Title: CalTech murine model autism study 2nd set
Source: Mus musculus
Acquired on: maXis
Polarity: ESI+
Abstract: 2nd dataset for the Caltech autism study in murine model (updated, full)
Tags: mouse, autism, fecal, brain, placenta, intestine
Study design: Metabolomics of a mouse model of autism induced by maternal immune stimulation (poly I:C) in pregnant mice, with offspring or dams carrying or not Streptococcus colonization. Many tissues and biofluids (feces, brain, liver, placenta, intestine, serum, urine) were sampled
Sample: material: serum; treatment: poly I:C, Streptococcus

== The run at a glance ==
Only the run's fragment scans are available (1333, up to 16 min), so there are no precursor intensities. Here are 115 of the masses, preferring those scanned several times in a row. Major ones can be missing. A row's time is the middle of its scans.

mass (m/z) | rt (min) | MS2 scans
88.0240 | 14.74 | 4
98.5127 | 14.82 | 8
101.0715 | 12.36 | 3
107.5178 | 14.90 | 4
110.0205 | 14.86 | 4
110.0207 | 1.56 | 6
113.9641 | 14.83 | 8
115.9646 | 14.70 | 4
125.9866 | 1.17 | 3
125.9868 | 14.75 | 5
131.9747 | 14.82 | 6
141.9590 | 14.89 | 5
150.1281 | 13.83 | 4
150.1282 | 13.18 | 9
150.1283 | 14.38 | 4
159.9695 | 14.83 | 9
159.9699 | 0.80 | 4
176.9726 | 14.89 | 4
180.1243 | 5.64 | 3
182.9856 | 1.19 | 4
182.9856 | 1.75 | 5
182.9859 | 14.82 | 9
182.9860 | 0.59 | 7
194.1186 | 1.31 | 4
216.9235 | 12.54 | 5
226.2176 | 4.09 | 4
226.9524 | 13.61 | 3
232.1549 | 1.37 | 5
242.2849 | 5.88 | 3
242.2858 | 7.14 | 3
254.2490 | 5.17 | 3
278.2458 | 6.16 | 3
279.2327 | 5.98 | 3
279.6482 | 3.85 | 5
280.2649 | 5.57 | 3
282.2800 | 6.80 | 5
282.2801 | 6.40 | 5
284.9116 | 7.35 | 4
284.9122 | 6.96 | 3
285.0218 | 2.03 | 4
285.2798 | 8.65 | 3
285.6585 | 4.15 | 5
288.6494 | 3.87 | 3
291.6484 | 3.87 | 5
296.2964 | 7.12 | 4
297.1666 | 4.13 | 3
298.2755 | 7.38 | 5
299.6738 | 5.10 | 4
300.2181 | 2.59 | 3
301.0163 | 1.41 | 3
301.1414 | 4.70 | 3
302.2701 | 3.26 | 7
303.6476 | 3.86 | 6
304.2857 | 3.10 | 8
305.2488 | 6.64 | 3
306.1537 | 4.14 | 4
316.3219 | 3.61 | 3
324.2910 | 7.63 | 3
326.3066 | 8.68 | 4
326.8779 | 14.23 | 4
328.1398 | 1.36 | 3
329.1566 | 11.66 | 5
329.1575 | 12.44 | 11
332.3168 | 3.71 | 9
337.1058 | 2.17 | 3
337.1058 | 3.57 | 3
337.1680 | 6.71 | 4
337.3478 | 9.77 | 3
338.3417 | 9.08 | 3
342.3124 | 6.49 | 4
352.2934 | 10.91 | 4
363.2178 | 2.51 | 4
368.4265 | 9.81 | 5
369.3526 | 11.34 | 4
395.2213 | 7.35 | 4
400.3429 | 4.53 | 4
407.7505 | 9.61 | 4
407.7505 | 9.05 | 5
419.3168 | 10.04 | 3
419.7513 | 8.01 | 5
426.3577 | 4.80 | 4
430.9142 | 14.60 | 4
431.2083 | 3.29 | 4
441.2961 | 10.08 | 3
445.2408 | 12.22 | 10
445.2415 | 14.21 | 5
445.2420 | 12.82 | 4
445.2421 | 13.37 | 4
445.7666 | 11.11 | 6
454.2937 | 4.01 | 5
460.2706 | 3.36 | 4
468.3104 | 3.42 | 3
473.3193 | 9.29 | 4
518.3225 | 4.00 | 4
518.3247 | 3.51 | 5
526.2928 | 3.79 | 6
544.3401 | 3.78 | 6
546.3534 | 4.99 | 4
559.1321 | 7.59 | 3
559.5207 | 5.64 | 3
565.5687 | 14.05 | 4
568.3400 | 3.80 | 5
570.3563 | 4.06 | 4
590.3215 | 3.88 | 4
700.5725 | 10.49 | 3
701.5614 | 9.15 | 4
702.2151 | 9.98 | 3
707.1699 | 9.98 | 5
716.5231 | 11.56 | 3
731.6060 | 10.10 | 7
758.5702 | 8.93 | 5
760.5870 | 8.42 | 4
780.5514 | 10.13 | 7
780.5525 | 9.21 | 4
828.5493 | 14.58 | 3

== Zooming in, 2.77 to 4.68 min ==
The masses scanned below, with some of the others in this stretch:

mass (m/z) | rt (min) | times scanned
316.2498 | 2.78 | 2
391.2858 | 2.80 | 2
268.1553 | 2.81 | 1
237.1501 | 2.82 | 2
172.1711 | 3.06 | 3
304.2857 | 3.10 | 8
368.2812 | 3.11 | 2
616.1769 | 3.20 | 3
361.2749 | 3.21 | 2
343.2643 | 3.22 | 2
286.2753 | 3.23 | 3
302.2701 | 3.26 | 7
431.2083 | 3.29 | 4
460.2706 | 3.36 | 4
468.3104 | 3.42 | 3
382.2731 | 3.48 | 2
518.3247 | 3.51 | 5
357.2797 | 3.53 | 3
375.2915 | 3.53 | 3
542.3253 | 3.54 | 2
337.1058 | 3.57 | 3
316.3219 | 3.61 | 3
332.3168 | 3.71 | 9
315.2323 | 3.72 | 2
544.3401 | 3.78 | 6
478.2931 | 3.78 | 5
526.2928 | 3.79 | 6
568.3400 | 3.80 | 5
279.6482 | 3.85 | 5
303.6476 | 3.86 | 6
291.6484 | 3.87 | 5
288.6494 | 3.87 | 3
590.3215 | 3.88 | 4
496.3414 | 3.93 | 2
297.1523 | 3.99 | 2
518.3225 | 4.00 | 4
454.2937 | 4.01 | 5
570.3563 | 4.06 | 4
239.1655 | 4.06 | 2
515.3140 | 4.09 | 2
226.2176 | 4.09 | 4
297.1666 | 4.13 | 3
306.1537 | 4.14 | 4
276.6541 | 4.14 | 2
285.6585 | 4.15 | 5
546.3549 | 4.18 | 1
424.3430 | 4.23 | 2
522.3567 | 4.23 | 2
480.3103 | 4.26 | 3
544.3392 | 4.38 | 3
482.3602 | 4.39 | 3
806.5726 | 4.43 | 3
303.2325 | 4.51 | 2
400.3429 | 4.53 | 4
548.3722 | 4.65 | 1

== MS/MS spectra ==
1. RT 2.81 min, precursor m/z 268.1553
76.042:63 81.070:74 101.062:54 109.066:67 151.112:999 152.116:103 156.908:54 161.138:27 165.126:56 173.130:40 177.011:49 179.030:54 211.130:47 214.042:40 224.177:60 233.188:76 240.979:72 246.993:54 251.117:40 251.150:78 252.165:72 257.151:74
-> Tentative composition C14H22NO4+. (p = 0.79).
Assigned peaks: 81.070 C6H9+; 109.066 C7H9O+; 151.112 C10H15O+

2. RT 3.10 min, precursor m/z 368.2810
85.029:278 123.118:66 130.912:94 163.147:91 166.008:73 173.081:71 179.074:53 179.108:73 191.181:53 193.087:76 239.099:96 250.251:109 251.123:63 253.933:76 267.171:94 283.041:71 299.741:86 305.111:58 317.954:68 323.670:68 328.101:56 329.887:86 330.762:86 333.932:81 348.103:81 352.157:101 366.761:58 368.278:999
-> Tentative composition C21H38NO4+.

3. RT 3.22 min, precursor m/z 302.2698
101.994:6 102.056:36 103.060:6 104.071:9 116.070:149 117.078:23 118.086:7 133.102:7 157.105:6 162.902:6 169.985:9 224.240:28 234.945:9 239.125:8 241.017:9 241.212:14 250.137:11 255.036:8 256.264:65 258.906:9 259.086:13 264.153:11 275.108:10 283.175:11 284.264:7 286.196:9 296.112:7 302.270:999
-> Ion formula C17H36NO3+; adduct and structure open. (p = 0.97).
Assigned peaks: 102.056 C4H8NO2+; 104.071 C4H10NO2+; 116.070 C5H10NO2+; 118.086 C5H12NO2+; 133.102 C10H13+; 256.264 C16H34NO+ loss of CH2O2; 302.270 C17H36NO3+ precursor

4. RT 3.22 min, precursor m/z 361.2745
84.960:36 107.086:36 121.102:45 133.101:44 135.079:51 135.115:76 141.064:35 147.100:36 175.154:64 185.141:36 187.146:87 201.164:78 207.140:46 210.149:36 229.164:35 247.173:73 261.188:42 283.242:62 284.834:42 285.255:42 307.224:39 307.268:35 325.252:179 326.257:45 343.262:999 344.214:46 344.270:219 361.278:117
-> Ion formula C23H37O3+; adduct and structure open. (p = 1.00).
Assigned peaks: 121.102 C9H13+; 133.101 C10H13+; 201.164 C15H21+; 207.140 C13H19O2+; 283.242 C21H31+ loss of C2H6O3; 325.252 C23H33O+ loss of 2 H2O; 343.262 C23H35O2+ loss of H2O; 344.270 C23H36O2+•; 361.278 C23H37O3+ precursor

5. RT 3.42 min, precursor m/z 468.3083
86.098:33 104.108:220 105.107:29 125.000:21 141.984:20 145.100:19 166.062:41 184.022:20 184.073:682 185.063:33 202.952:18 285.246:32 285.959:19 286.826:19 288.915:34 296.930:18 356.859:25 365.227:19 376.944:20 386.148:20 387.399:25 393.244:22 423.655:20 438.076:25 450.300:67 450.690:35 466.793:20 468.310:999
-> [M+H]+ of LPC 14:0, C22H46NO7P (rule-based lipid annotation). Branching and the place of the chain on the backbone are not determined.
Assigned peaks: 86.098 C5H12N+; 104.108 C5H14NO+; 166.062 C5H13NO3P+; 184.073 C5H15NO4P+; 450.300 C22H45NO6P+ loss of H2O; 468.310 C22H47NO7P+ precursor

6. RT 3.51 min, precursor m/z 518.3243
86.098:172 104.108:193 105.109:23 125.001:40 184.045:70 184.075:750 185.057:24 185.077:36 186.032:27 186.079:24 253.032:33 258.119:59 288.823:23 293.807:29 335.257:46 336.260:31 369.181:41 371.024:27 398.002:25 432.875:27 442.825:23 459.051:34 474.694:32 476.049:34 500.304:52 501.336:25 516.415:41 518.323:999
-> [M+H]+ of LPC 18:3, C26H48NO7P (rule-based lipid annotation). Double-bond position and branching are not determined.
Assigned peaks: 104.108 C5H14NO+; 125.001 C2H6O4P+; 335.257 C21H35O3+; 518.323 C26H49NO7P+ precursor

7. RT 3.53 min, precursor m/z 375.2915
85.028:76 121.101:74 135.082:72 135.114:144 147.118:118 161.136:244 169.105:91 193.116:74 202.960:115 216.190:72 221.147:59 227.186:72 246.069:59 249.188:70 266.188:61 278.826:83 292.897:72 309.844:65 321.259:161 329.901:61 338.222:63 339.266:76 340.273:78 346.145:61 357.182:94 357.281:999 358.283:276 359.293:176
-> Ion formula C24H39O3+; adduct and structure open. (p = 0.91). Likely class: Steroids and steroid derivatives.
Assigned peaks: 85.028 C4H5O2+; 121.101 C9H13+; 135.082 C9H11O+; 147.118 C11H15+; 321.259 C24H33+ loss of 3 H2O; 339.266 C24H35O+ loss of 2 H2O; 357.281 C24H37O2+ loss of H2O

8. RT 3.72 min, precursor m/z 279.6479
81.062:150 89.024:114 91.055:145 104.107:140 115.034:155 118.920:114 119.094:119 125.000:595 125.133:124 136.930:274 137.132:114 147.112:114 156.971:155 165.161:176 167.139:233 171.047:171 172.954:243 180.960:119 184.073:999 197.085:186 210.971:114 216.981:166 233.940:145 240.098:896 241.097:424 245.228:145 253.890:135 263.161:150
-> No annotation.

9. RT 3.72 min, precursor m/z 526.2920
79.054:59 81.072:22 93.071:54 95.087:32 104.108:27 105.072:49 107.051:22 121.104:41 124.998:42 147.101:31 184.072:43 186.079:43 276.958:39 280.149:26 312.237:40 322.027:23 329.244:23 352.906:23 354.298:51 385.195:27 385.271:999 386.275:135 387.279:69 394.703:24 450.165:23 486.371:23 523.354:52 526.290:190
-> Fragments are those of a lysophosphatidylethanolamine. Mass fits LPE 22:6, C27H44NO7P, as [M+H]+. Double-bond position and branching are not determined.
Assigned peaks: 79.054 C6H7+; 93.071 C7H9+; 526.290 C27H45NO7P+ precursor

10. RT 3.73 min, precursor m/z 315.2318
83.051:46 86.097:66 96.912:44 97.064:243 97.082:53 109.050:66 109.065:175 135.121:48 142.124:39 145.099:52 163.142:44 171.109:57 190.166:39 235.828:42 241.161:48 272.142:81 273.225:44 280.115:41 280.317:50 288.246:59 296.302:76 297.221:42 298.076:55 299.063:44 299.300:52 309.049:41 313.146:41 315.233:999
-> Neutral losses: H2O to 297.221.

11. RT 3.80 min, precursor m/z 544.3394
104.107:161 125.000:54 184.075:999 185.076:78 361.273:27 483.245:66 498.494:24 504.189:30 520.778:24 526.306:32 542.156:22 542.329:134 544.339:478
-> [M+H]+ of LPC 20:4, C28H50NO7P (rule-based lipid annotation). The chain is known only by its carbons and double bonds.
Assigned peaks: 104.107 C5H14NO+; 125.000 C2H6O4P+; 544.339 C28H51NO7P+ precursor

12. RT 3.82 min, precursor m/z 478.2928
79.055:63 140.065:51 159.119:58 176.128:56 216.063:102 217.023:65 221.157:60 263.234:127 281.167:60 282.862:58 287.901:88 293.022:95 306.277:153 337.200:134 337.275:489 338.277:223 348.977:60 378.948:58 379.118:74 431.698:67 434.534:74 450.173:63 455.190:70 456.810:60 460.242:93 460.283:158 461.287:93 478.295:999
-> LPE 18:2, C23H44NO7P, [M+H]+; lysophosphatidylethanolamine by its class-specific fragments.
Assigned peaks: 79.055 C6H7+; 176.128 C8H18NO3+; 216.063 C5H15NO6P+; 337.275 C21H37O3+; 460.283 C23H43NO6P+ loss of H2O; 478.295 C23H45NO7P+ precursor

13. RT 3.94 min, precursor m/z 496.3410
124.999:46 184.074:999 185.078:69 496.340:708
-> Ion formula C24H51NO7P+; adduct and structure open. (p = 0.99).
Assigned peaks: 124.999 C2H6O4P+; 184.074 C5H15NO4P+; 496.340 C24H51NO7P+ precursor

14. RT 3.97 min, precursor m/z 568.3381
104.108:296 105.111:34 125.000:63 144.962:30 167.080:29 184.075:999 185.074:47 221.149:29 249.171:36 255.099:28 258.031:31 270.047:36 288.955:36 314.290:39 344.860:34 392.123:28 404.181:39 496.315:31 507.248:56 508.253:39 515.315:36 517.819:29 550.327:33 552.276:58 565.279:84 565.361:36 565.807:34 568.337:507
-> Level 3: LPC 22:6 | C30H50NO7P | [M+H]+. Double-bond position and branching are not determined.
Assigned peaks: 104.108 C5H14NO+; 125.000 C2H6O4P+; 568.337 C30H51NO7P+ precursor

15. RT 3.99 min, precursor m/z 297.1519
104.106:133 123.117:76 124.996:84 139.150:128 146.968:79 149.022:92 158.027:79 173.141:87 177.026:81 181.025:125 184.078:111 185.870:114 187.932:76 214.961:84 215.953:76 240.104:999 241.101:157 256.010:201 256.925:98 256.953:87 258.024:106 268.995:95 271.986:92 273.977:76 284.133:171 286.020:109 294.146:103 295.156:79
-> No confident match or formula.

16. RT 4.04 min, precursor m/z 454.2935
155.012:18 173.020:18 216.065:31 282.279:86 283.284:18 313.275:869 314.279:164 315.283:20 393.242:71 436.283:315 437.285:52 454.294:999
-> lysophosphatidylethanolamine; LPE 16:0; C21H44NO7P; [M+H]+.
Assigned peaks: 282.279 C18H36NO+; 313.275 C19H37O3+; 393.242 C19H38O6P+ loss of C2H7NO; 436.283 C21H43NO6P+ loss of H2O; 454.294 C21H45NO7P+ precursor

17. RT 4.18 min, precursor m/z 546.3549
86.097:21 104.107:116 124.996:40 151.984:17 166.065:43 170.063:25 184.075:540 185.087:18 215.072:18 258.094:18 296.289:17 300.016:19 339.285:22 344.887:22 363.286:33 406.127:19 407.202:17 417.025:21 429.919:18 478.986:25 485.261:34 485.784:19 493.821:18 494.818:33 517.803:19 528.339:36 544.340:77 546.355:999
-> Lipid: LPC 20:3 (C28H52NO7P, [M+H]+).
Assigned peaks: 104.107 C5H14NO+; 166.065 C12H8N+; 546.355 C28H53NO7P+ precursor

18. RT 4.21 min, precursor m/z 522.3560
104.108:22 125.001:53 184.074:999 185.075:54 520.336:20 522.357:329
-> [M+H]+ of LPC 18:1, C26H52NO7P (rule-based lipid annotation). The chain is known only by its carbons and double bonds.
Assigned peaks: 184.074 C5H15NO4P+; 522.357 C26H53NO7P+ precursor

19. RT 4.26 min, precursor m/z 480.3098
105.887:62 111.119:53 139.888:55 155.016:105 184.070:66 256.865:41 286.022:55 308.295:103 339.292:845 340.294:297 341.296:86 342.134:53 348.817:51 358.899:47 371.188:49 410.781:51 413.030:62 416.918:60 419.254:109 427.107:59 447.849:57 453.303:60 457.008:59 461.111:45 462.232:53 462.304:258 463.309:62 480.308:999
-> Ion formula C23H47NO7P+; adduct and structure open. (p = 0.99). Likely class: Glycerophospholipids.
Assigned peaks: 308.295 C20H38NO+; 339.292 C21H39O3+; 419.254 C21H40O6P+ loss of C2H7NO; 480.308 C23H47NO7P+ precursor

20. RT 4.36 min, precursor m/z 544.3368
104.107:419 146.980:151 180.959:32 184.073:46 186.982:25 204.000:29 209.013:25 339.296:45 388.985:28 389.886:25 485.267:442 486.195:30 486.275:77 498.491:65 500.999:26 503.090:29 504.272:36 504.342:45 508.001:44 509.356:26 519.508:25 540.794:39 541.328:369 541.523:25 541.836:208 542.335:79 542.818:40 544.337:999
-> Likely formula C26H52NO7P ([M+Na]+, ion C26H52NNaO7P+). (p = 0.93). Likely class: Glycerophospholipids.
Assigned peaks: 104.107 C5H14NO+; 485.267 C23H43NaO7P+ loss of C3H9N; 544.337 C26H52NNaO7P+ precursor

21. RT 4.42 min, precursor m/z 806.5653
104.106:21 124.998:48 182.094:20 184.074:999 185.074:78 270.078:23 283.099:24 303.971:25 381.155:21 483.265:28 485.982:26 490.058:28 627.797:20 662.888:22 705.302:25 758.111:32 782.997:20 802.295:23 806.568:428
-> Likely formula C46H80NO8P ([M+H]+, ion C46H81NO8P+). (p = 0.75).
Assigned peaks: 184.074 C5H15NO4P+; 806.568 C46H81NO8P+ precursor

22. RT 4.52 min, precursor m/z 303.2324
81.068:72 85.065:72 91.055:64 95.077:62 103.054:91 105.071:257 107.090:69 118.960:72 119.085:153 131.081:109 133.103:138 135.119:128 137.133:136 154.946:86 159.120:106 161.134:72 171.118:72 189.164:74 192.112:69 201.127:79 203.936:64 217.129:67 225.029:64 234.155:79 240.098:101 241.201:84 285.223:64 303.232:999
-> Ion formula C20H31O2+; adduct and structure open.

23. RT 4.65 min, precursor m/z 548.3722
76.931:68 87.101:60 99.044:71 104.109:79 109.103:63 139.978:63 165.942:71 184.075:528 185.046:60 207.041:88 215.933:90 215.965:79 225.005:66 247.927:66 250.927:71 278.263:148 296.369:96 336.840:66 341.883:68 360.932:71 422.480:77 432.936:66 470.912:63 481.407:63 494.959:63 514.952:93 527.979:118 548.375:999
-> Likely formula C28H54NO7P ([M+H]+, ion C28H55NO7P+).

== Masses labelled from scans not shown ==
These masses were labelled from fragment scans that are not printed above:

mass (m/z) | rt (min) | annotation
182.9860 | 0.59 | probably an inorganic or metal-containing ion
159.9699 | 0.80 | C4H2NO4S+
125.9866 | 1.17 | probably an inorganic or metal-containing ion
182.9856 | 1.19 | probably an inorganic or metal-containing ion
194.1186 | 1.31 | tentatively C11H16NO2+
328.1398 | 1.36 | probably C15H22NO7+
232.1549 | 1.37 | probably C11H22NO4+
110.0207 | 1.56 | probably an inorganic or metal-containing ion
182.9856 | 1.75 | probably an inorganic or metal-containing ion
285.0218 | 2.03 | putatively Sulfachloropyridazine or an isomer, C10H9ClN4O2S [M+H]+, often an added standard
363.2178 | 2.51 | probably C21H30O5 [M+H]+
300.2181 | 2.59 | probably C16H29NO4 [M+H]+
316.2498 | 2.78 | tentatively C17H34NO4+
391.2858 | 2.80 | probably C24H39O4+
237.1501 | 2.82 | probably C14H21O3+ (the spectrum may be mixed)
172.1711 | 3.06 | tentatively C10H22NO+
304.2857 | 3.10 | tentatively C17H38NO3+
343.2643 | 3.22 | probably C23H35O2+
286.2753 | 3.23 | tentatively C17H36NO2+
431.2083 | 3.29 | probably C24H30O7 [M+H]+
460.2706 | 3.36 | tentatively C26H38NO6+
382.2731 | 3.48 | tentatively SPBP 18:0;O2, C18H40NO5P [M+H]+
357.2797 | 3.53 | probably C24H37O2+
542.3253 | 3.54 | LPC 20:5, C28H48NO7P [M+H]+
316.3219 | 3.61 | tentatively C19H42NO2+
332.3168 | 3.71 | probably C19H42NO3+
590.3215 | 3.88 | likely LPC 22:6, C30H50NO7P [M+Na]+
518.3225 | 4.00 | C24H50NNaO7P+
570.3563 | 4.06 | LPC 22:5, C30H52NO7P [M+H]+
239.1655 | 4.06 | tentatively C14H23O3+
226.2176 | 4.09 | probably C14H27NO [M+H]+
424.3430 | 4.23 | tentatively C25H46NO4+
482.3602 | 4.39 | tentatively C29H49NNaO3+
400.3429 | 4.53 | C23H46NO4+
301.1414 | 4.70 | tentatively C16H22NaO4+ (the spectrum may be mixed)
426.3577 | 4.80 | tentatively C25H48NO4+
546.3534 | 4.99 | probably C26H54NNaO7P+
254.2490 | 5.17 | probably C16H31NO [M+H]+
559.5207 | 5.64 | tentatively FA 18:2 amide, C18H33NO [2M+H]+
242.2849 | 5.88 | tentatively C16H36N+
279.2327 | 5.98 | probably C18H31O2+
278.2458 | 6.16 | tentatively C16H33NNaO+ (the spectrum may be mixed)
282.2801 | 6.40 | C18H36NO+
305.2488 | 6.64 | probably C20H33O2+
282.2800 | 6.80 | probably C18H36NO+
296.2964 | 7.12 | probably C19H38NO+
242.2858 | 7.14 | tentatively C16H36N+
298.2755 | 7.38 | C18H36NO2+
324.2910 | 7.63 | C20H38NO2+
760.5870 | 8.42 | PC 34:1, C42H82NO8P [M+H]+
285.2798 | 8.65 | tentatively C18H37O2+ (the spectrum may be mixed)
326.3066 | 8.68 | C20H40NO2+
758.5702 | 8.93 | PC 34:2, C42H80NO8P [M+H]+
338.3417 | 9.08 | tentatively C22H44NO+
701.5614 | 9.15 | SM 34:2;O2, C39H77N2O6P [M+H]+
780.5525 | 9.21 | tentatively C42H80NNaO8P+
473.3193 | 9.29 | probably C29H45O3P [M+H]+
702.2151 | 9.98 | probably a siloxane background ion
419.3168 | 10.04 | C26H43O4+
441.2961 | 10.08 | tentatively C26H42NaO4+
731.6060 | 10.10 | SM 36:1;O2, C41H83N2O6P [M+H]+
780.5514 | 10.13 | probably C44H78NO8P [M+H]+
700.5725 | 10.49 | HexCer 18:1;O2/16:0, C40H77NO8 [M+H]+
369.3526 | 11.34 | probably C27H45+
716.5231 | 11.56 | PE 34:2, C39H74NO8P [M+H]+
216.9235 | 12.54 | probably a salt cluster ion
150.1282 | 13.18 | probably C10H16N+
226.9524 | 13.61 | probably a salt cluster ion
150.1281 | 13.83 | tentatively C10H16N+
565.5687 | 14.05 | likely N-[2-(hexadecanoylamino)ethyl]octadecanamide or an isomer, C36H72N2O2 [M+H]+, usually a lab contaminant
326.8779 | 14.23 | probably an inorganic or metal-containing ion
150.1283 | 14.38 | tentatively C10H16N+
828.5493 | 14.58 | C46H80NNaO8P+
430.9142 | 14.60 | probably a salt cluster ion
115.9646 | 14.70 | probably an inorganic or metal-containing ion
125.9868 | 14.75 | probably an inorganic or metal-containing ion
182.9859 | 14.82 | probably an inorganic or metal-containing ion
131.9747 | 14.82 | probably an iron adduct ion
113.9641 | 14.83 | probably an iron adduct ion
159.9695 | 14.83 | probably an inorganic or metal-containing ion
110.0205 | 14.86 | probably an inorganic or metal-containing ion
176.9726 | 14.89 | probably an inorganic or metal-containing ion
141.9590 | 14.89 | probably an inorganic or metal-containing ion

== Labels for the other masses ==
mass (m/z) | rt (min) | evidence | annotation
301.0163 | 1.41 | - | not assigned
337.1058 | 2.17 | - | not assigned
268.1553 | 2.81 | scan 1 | tentatively C14H22NO4+
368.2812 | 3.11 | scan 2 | tentatively C21H38NO4+
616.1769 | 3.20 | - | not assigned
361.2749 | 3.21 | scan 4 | C23H37O3+
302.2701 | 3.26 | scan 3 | C17H36NO3+
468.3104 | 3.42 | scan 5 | LPC 14:0, C22H46NO7P [M+H]+
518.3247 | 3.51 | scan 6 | LPC 18:3, C26H48NO7P [M+H]+
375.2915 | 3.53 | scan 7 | C24H39O3+
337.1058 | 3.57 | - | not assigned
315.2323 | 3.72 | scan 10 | not assigned
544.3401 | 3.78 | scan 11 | LPC 20:4, C28H50NO7P [M+H]+
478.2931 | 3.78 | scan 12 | LPE 18:2, C23H44NO7P [M+H]+
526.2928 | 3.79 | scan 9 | LPE 22:6, C27H44NO7P [M+H]+
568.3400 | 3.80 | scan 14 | LPC 22:6, C30H50NO7P [M+H]+
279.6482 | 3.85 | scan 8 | not assigned
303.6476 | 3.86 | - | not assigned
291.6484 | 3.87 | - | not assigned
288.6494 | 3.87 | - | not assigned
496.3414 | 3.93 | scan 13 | C24H51NO7P+
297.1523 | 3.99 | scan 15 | not assigned
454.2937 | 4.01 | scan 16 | LPE 16:0, C21H44NO7P [M+H]+
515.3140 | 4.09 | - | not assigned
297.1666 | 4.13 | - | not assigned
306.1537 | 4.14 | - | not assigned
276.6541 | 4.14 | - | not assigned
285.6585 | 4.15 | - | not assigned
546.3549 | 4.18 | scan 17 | LPC 20:3, C28H52NO7P [M+H]+
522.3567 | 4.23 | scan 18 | LPC 18:1, C26H52NO7P [M+H]+
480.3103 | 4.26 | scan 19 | C23H47NO7P+
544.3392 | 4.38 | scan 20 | probably C26H52NO7P [M+Na]+
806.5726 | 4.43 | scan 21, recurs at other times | probably C46H80NO8P [M+H]+ (perhaps background, or a peak's tail)
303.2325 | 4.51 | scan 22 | probably C20H31O2+
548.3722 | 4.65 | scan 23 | probably C28H54NO7P [M+H]+
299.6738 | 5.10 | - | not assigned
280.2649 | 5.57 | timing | probably [M+H]+ of the molecule that gives 559.5207 (tentatively FA 18:2 amide)
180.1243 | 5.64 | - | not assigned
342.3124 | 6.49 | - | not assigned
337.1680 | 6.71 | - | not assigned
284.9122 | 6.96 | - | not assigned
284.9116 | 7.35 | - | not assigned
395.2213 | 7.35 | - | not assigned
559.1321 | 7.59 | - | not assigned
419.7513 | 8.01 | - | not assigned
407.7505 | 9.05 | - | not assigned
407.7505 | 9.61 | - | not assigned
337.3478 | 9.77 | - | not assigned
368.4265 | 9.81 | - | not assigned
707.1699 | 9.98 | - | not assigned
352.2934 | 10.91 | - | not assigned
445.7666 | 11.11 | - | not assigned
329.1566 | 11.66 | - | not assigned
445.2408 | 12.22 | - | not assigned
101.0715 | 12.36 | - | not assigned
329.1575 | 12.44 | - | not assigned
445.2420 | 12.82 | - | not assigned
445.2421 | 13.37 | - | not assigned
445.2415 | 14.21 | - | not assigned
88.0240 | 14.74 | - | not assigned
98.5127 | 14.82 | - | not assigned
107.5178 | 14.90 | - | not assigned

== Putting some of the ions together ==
- At 5.64 min, 2 masses probably come from one molecule, tentatively FA 18:2 amide (C18H33NO): 559.5207 [2M+H]+ and 280.2649 [M+H]+.